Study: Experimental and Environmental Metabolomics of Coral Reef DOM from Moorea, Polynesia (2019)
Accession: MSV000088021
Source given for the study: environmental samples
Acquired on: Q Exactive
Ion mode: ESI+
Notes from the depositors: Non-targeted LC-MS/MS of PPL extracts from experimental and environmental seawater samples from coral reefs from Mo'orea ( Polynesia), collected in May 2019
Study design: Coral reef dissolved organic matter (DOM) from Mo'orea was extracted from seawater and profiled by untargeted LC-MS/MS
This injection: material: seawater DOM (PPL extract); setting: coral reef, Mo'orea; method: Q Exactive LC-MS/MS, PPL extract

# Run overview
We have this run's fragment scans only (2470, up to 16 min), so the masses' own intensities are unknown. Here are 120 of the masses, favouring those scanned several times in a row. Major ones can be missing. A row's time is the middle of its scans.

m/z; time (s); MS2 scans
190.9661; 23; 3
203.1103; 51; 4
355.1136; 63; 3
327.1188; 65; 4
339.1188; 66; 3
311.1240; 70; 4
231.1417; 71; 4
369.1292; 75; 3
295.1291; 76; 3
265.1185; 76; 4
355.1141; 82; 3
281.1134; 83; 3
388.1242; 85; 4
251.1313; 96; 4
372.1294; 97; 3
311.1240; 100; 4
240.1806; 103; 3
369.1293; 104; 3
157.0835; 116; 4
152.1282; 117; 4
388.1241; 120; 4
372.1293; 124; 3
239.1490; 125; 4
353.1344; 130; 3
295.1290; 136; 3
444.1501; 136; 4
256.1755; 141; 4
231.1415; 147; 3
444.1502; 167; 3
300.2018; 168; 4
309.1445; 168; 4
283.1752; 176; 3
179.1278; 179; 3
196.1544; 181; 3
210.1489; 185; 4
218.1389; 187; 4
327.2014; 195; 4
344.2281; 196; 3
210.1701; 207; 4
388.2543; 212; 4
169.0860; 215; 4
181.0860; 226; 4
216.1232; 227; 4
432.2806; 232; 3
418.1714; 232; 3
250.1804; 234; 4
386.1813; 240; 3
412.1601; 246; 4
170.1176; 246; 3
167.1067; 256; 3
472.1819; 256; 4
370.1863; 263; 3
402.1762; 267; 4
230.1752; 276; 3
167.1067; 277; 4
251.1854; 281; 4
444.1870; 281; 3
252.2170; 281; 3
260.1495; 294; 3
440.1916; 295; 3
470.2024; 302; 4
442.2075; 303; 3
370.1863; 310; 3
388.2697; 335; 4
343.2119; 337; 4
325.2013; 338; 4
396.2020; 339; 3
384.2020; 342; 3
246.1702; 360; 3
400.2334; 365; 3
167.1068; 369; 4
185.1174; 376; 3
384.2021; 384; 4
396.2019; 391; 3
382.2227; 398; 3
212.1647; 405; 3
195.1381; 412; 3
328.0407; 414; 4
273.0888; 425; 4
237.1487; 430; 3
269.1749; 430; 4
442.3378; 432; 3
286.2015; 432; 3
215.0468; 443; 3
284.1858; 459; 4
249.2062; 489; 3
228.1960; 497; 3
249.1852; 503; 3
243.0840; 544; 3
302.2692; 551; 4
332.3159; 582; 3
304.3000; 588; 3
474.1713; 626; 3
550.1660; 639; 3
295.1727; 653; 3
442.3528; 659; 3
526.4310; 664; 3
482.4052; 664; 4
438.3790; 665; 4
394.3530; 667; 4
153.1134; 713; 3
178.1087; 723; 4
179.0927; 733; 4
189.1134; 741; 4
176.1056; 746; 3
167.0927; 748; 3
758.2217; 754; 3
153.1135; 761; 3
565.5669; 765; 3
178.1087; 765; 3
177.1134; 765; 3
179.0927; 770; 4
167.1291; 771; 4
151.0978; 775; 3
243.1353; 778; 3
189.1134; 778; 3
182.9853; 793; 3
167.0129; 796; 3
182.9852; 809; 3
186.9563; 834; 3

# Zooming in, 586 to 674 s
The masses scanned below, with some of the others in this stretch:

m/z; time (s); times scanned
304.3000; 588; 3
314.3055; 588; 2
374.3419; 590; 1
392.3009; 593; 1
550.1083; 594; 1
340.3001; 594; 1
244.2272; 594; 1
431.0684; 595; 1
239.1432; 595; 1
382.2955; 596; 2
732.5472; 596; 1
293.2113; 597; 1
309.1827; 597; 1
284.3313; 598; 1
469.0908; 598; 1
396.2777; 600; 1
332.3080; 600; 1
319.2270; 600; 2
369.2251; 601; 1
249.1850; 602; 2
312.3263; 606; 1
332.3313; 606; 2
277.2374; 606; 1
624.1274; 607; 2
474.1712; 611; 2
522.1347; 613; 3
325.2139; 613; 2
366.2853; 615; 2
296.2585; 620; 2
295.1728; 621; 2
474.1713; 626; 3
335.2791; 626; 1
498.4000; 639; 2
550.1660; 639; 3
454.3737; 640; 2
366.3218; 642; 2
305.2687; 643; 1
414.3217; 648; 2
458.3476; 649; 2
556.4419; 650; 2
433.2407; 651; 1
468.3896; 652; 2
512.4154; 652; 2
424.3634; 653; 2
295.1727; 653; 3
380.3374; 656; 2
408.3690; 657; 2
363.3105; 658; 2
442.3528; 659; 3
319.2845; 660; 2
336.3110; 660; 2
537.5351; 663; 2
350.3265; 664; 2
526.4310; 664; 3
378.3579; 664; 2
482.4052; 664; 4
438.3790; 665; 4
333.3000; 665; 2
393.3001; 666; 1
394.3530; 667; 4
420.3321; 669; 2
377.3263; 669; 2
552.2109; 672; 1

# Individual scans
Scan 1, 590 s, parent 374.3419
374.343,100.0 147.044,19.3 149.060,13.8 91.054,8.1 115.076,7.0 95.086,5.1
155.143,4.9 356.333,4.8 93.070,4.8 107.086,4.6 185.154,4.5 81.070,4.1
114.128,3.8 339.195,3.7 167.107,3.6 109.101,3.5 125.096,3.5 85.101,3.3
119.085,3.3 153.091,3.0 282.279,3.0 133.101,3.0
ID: C25H44NO+; most likely C25H43NO as [M+H]+. No structure assigned. This scan alone may not settle the call.
Peak assignments: 81.070: C6H9+ | 85.101: C6H13+ | 91.054: C7H7+ | 93.070: C7H9+ | 95.086: C7H11+ | 107.086: C8H11+ | 109.101: C8H13+ | 114.128: C7H16N+ | 119.085: C9H11+ | 125.096: C8H13O+ | 133.101: C10H13+ | 155.143: C10H19O+ | 282.279: C18H36NO+ | 374.343: precursor

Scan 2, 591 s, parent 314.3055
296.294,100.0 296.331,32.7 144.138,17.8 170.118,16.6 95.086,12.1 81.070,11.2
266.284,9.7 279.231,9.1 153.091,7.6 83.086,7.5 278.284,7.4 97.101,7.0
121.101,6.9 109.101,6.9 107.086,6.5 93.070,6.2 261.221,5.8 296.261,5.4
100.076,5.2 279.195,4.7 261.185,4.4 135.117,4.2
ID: Tentatively the lipid SPB 19:1;O2 (C19H39NO2, [M+H]+).
Peak assignments: 81.070: C6H9+ | 83.086: C6H11+ | 93.070: C7H9+ | 95.086: C7H11+ | 97.101: C7H13+ | 100.076: C5H10NO+ | 107.086: C8H11+ | 109.101: C8H13+ | 121.101: C9H13+ | 135.117: C10H15+ | 144.138: C8H18NO+ | 266.284: C18H36N+ | 278.284: C19H36N+ | 296.294: C19H38NO+

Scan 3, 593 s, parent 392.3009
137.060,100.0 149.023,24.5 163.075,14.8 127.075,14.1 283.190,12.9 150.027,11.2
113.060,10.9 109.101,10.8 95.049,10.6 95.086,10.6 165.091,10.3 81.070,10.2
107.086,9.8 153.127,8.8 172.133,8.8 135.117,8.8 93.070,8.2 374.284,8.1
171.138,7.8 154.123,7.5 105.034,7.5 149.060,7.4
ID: Candidate ion formulas, none certain: C20H42NO6+ 0.69. Under C20H42NO6+: fragment formulas: 172.133 C9H18NO2+, 171.138 C10H19O2+, 165.091 C10H13O2+, 163.075 C10H11O2+, 154.123 C9H16NO+, 153.127 C10H17O+, 149.060 C9H9O2+, 137.060 C8H9O2+, 135.117 C10H15+, 127.075 C7H11O2+, 113.060 C6H9O2+, 109.101 C8H13+, 107.086 C8H11+, 105.034 C7H5O+, 95.086 C7H11+, 95.049 C6H7O+, 93.070 C7H9+, 81.070 C6H9+. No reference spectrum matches.

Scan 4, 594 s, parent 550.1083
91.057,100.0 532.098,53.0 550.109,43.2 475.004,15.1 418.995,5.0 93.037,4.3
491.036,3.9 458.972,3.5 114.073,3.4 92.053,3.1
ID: Neutral losses: H2O to 532.098. Candidate ion formulas, none certain: C17H28NO17S+ 0.12. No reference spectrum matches.

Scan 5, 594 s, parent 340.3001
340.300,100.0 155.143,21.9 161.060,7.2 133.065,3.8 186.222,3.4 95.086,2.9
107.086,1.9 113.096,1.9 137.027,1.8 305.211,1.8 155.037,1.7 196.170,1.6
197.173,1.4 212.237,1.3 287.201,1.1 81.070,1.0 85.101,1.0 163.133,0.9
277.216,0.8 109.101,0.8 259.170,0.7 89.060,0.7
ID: Fragments with one fitting formula: 113.096 C7H13O+, 107.086 C8H11+, 95.086 C7H11+. No confident formula. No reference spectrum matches.

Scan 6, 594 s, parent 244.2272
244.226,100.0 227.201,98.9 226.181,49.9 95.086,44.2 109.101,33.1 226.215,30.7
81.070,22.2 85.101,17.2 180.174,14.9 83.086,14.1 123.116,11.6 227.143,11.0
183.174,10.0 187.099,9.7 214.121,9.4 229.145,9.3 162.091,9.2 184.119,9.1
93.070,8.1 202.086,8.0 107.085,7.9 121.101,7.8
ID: Tentatively N-lauroylethanolamine, CCCCCCCCCCCC(=O)NCCO or a related isomer (C14H29NO2, [M+H]+).
Peak assignments: 81.070: C6H9+ | 83.086: C6H11+ | 85.101: C6H13+ | 93.070: C7H9+ | 95.086: C7H11+ | 107.085: C8H11+ | 109.101: C8H13+ | 121.101: C9H13+ | 123.116: C9H15+ | 180.174: C12H22N+ | 183.174: C12H23O+ | 227.201: C14H27O2+ | 244.226: precursor

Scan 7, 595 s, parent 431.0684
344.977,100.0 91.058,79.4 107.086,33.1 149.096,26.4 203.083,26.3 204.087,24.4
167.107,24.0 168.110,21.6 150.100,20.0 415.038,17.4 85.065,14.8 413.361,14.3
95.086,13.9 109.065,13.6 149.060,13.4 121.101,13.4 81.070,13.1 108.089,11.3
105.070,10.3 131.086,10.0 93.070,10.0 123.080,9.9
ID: Fragments with one fitting formula: 167.107 C10H15O2+, 149.096 C10H13O+, 131.086 C10H11+, 123.080 C8H11O+, 121.101 C9H13+, 109.065 C7H9O+, 107.086 C8H11+, 105.070 C8H9+, 95.086 C7H11+, 93.070 C7H9+, 85.065 C5H9O+, 81.070 C6H9+. No confident formula. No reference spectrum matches.

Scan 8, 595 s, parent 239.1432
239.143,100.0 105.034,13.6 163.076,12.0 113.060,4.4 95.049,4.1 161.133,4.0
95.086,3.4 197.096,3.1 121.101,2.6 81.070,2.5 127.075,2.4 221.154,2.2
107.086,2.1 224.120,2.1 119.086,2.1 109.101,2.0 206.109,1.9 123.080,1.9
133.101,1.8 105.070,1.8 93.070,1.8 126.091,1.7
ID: Ion formula probably C17H19O+.
Peak assignments: 81.070: C6H9+ | 93.070: C7H9+ | 95.049: C6H7O+ | 95.086: C7H11+ | 105.034: C7H5O+ | 105.070: C8H9+ | 107.086: C8H11+ | 109.101: C8H13+ | 119.086: C9H11+ | 121.101: C9H13+ | 123.080: C8H11O+ | 133.101: C10H13+ | 197.096: C14H13O+ | 206.109: C16H14+• | 224.120: C16H16O+• | 239.143: precursor

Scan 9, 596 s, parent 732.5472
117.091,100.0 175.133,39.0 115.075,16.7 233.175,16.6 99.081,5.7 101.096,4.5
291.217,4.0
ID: [M+NH4]+ of C36H74O13, probably PPG (12), CC(O)COC(C)COC(C)COC(C)COC(C)COC(C)COC(C)COC(C)COC(C)COC(C)COC(C)COC(C)CO. Likely class: Organooxygen compounds.
Peak assignments: 99.081: C6H11O+ | 101.096: C6H13O+ | 115.075: C6H11O2+ | 117.091: C6H13O2+ | 175.133: C9H19O3+ | 233.175: C12H25O4+
Ranked candidates for C36H74O13 [M+NH4]+: PPG (12), CC(O)COC(C)COC(C)COC(C)COC(C)COC(C)COC(C)COC(C)COC(C)COC(C)COC(C)COC(C)CO 89% | not listed 11%

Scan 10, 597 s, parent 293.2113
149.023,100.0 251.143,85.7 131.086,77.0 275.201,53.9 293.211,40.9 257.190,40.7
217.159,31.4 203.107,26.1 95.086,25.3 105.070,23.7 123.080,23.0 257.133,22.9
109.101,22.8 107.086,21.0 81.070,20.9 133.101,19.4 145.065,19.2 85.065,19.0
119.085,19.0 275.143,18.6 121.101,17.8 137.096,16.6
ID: C18H29O3+; most likely C18H28O3 as [M+H]+. No structure assigned.
Peak assignments: 81.070: C6H9+ | 85.065: C5H9O+ | 95.086: C7H11+ | 105.070: C8H9+ | 107.086: C8H11+ | 109.101: C8H13+ | 119.085: C9H11+ | 121.101: C9H13+ | 123.080: C8H11O+ | 131.086: C10H11+ | 133.101: C10H13+ | 137.096: C9H13O+ | 145.065: C10H9O+ | 217.159: C15H21O+ | 257.190: C18H25O+ | 275.201: C18H27O2+ | 293.211: precursor

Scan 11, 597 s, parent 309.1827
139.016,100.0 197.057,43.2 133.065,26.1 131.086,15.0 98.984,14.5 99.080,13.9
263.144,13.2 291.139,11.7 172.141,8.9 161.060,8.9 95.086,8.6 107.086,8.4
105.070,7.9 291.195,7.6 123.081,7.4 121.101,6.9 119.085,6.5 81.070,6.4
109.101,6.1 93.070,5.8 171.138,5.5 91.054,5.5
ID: Ion formula probably C14H30O5P+.
Peak assignments: 81.070: C6H9+ | 91.054: C7H7+ | 93.070: C7H9+ | 95.086: C7H11+ | 98.984: H4O4P+ | 99.080: C6H11O+ | 105.070: C8H9+ | 107.086: C8H11+ | 109.101: C8H13+ | 119.085: C9H11+ | 121.101: C9H13+ | 123.081: C8H11O+ | 131.086: C10H11+ | 133.065: C9H9O+ | 139.016: C3H8O4P+ | 171.138: C10H19O2+ | 197.057: C6H14O5P+

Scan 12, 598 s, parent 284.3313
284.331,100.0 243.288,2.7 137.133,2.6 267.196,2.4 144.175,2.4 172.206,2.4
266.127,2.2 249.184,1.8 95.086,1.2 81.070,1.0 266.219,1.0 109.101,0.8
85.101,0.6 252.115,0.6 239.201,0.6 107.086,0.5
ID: Composition C19H42N+; not identified further.

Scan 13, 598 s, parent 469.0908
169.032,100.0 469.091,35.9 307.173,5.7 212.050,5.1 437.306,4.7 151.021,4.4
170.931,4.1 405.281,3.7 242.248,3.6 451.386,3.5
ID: Candidate ion formulas, none certain: C19H21N2O10S+ 0.23. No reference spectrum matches.

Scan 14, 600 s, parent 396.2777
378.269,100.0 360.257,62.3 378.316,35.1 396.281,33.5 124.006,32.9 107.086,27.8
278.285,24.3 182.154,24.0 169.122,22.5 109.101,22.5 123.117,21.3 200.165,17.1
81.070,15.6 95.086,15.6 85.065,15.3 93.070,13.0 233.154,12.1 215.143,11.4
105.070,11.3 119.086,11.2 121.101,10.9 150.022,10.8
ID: C19H42NO5S+; most likely C19H41NO5S as [M+H]+. No structure assigned.
Peak assignments: 81.070: C6H9+ | 85.065: C5H9O+ | 93.070: C7H9+ | 95.086: C7H11+ | 105.070: C8H9+ | 107.086: C8H11+ | 109.101: C8H13+ | 119.086: C9H11+ | 121.101: C9H13+ | 123.117: C9H15+ | 124.006: C2H6NO3S+ | 150.022: C4H8NO3S+ | 169.122: C10H17O2+ | 182.154: C11H20NO+ | 200.165: C11H22NO2+ | 215.143: C15H19O+ | 360.257: C19H38NO3S+ | 396.281: precursor

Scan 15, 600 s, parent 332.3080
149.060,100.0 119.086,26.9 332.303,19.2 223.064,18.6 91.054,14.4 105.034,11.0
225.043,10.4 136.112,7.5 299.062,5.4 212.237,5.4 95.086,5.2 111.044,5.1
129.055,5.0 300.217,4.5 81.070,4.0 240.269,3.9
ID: Fragments with one fitting formula: 136.112 C9H14N+, 119.086 C9H11+, 111.044 C6H7O2+, 95.086 C7H11+, 91.054 C7H7+. No confident formula. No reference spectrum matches.

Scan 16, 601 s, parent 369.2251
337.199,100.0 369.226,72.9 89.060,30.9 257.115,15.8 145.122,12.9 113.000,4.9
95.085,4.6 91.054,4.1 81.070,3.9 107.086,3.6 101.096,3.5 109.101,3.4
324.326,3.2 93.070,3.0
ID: C18H34NaO6+; most likely C18H34O6 as [M+Na]+. No structure assigned.
Peak assignments: 89.060: C4H9O2+ | 91.054: C7H7+ | 95.085: C7H11+ | 145.122: C8H17O2+ | 337.199: C17H30NaO5+ | 369.226: precursor

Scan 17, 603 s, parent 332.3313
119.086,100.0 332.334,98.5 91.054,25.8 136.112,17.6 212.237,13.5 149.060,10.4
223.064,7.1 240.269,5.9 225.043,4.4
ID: Candidate ion formulas, none certain: C23H42N+ 0.76. Under C23H42N+: fragment formulas: 240.269 C16H34N+, 212.237 C14H30N+, 136.112 C9H14N+, 119.086 C9H11+, 91.054 C7H7+. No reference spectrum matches.

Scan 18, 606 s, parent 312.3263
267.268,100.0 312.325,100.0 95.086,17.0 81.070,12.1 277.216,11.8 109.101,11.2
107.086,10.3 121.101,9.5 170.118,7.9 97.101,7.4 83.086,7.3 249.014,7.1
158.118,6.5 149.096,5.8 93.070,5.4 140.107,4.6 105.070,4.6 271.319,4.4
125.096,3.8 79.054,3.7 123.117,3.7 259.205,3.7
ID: Ion formula probably C20H42NO+.
Peak assignments: 81.070: C6H9+ | 83.086: C6H11+ | 93.070: C7H9+ | 95.086: C7H11+ | 97.101: C7H13+ | 107.086: C8H11+ | 109.101: C8H13+ | 121.101: C9H13+ | 267.268: C18H35O+ | 312.325: precursor

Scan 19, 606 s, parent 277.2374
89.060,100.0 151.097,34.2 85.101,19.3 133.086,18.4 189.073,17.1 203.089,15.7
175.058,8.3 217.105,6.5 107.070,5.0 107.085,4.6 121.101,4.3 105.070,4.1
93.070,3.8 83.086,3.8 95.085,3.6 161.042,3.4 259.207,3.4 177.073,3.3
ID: Tentatively 2-[2-(2-nonoxyethoxy)ethoxy]ethanol, CCCCCCCCCOCCOCCOCCO (C15H32O4, [M+H]+).
Peak assignments: 85.101: C6H13+ | 105.070: C8H9+ | 107.070: C4H11O3+ | 107.085: C8H11+ | 121.101: C9H13+ | 151.097: C6H15O4+
Ranked candidates for C15H32O4 [M+H]+: 2-[2-(2-nonoxyethoxy)ethoxy]ethanol, CCCCCCCCCOCCOCCOCCO 70% | 2-[2-[2-(2-methyloctoxy)ethoxy]ethoxy]ethanol, CCCCCCC(C)COCCOCCOCCO 3% | not listed 27%

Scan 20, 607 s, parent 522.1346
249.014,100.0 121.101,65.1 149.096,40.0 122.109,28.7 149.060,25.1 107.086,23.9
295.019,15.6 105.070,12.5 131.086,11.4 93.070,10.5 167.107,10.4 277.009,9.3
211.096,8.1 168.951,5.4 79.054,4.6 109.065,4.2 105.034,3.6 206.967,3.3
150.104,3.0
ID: Fragments with one fitting formula: 167.107 C10H15O2+, 149.096 C10H13O+, 131.086 C10H11+, 121.101 C9H13+, 107.086 C8H11+, 105.070 C8H9+, 93.070 C7H9+. No confident formula. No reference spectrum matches.

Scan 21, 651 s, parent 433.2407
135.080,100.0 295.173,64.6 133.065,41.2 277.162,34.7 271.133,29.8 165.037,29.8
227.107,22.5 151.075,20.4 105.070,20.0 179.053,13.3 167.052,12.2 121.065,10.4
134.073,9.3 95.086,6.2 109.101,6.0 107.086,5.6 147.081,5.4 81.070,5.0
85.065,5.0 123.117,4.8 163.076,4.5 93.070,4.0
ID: Candidate ion formulas, none certain: C25H37O4S+ 0.87. If right, neutral C25H36O4S, [M+H]+. Under C25H37O4S+: fragment formulas: 295.173 C17H27O2S+, 277.162 C17H25OS+, 271.133 C17H19O3+, 227.107 C15H15O2+, 179.053 C10H11OS+, 167.052 C9H11OS+, 165.037 C9H9OS+, 163.076 C10H11O2+, 151.075 C9H11O2+, 147.081 C10H11O+, 135.080 C9H11O+, 133.065 C9H9O+, 123.117 C9H15+, 121.065 C8H9O+, 109.101 C8H13+, 107.086 C8H11+, 105.070 C8H9+, 95.086 C7H11+, 93.070 C7H9+, 85.065 C5H9O+, 81.070 C6H9+. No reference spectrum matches.

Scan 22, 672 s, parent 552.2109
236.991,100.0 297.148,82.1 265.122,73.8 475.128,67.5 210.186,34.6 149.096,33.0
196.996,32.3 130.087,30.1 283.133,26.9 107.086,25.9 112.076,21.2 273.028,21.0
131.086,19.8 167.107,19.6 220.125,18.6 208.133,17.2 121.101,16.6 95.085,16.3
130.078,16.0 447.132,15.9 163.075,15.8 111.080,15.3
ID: Fragments with one fitting formula: 149.096 C10H13O+, 131.086 C10H11+, 130.087 C6H12NO2+, 121.101 C9H13+, 112.076 C6H10NO+, 111.080 C7H11O+, 107.086 C8H11+, 95.085 C7H11+. Candidate ion formulas, none certain: C23H38NO12S+ 0.19. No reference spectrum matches.

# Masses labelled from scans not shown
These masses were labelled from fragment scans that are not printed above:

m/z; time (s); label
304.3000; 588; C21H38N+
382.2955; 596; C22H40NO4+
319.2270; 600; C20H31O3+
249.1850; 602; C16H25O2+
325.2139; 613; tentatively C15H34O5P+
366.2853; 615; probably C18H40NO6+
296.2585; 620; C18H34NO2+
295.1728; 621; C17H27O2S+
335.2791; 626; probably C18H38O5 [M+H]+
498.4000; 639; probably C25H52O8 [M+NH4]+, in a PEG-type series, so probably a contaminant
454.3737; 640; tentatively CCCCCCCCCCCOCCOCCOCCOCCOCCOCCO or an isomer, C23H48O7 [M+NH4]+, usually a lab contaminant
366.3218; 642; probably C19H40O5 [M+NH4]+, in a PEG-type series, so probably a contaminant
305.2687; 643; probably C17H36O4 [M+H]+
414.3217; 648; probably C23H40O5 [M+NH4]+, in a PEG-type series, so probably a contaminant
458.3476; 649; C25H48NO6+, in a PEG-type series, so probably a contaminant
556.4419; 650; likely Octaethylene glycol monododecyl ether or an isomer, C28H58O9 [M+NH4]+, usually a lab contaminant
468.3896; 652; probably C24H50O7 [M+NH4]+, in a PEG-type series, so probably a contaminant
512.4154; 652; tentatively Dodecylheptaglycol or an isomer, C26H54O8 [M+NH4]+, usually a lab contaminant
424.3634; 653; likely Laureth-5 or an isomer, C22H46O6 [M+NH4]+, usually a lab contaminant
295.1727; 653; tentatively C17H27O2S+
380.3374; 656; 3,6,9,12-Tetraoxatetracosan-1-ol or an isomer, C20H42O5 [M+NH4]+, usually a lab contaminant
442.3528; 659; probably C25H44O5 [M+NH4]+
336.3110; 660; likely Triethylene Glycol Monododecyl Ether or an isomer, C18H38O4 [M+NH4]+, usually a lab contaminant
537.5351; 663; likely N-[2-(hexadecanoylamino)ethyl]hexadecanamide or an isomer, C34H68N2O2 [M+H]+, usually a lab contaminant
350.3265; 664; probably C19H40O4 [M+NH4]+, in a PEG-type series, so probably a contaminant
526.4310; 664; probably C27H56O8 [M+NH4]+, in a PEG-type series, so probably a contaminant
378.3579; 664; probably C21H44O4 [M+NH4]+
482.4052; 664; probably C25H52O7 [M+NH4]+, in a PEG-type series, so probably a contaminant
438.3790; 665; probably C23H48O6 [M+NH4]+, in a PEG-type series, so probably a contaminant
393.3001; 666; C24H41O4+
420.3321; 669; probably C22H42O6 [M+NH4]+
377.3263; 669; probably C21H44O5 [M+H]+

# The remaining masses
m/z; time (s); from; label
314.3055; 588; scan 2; tentatively SPB 19:1;O2, C19H39NO2 [M+H]+
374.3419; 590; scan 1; probably C25H43NO [M+H]+
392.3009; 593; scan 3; no label
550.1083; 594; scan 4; no label
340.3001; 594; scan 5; no label
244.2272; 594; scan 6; tentatively N-lauroylethanolamine or an isomer, C14H29NO2 [M+H]+
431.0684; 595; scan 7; no label
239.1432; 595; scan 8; tentatively C17H19O+
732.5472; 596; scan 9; likely PPG (12), C36H74O13 [M+NH4]+, usually a lab contaminant
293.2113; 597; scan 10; probably C18H28O3 [M+H]+
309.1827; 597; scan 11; tentatively C14H30O5P+
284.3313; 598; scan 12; probably C19H42N+
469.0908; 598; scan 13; no label
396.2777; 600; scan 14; probably C19H41NO5S [M+H]+
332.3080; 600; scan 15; no label
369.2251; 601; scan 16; probably C18H34O6 [M+Na]+
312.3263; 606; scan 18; tentatively C20H42NO+
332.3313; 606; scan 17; no label
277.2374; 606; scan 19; tentatively 2-[2-(2-nonoxyethoxy)ethoxy]ethanol, C15H32O4 [M+H]+, usually a lab contaminant
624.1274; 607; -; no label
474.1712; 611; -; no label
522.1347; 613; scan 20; no label
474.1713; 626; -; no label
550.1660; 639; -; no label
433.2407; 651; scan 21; no label
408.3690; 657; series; probably an ethoxylated polymer, one of a series with steps of C2H4O
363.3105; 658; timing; probably [M+H]+ of the molecule that gives 380.3374 (3,6,9,12-Tetraoxatetracosan-1-ol or an isomer), usually a lab contaminant
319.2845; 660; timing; probably [M+H]+ of the molecule that gives 336.3110 (likely Triethylene Glycol Monododecyl Ether or an isomer), usually a lab contaminant
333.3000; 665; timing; probably [M+H]+ of the molecule that gives 350.3265 (C19H40O4), in a PEG-type series, so probably a contaminant
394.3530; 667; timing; probably [M+NH4]+ of the molecule that gives 377.3263 (C21H44O5)
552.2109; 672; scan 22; no label

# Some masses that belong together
- At 656 s, 2 masses probably come from one molecule, 3,6,9,12-Tetraoxatetracosan-1-ol or an isomer (C20H42O5), usually a lab contaminant: 380.3374 [M+NH4]+ and 363.3105 [M+H]+.
- At 660 s, 2 masses probably come from one molecule, likely Triethylene Glycol Monododecyl Ether or an isomer (C18H38O4), usually a lab contaminant: 336.3110 [M+NH4]+ and 319.2845 [M+H]+.
- At 664 s, 2 masses probably come from one molecule, C19H40O4, in a PEG-type series, so probably a contaminant: 350.3265 [M+NH4]+ and 333.3000 [M+H]+.
- At 669 s, 2 masses probably come from one molecule, C21H44O5: 377.3263 [M+H]+ and 394.3530 [M+NH4]+.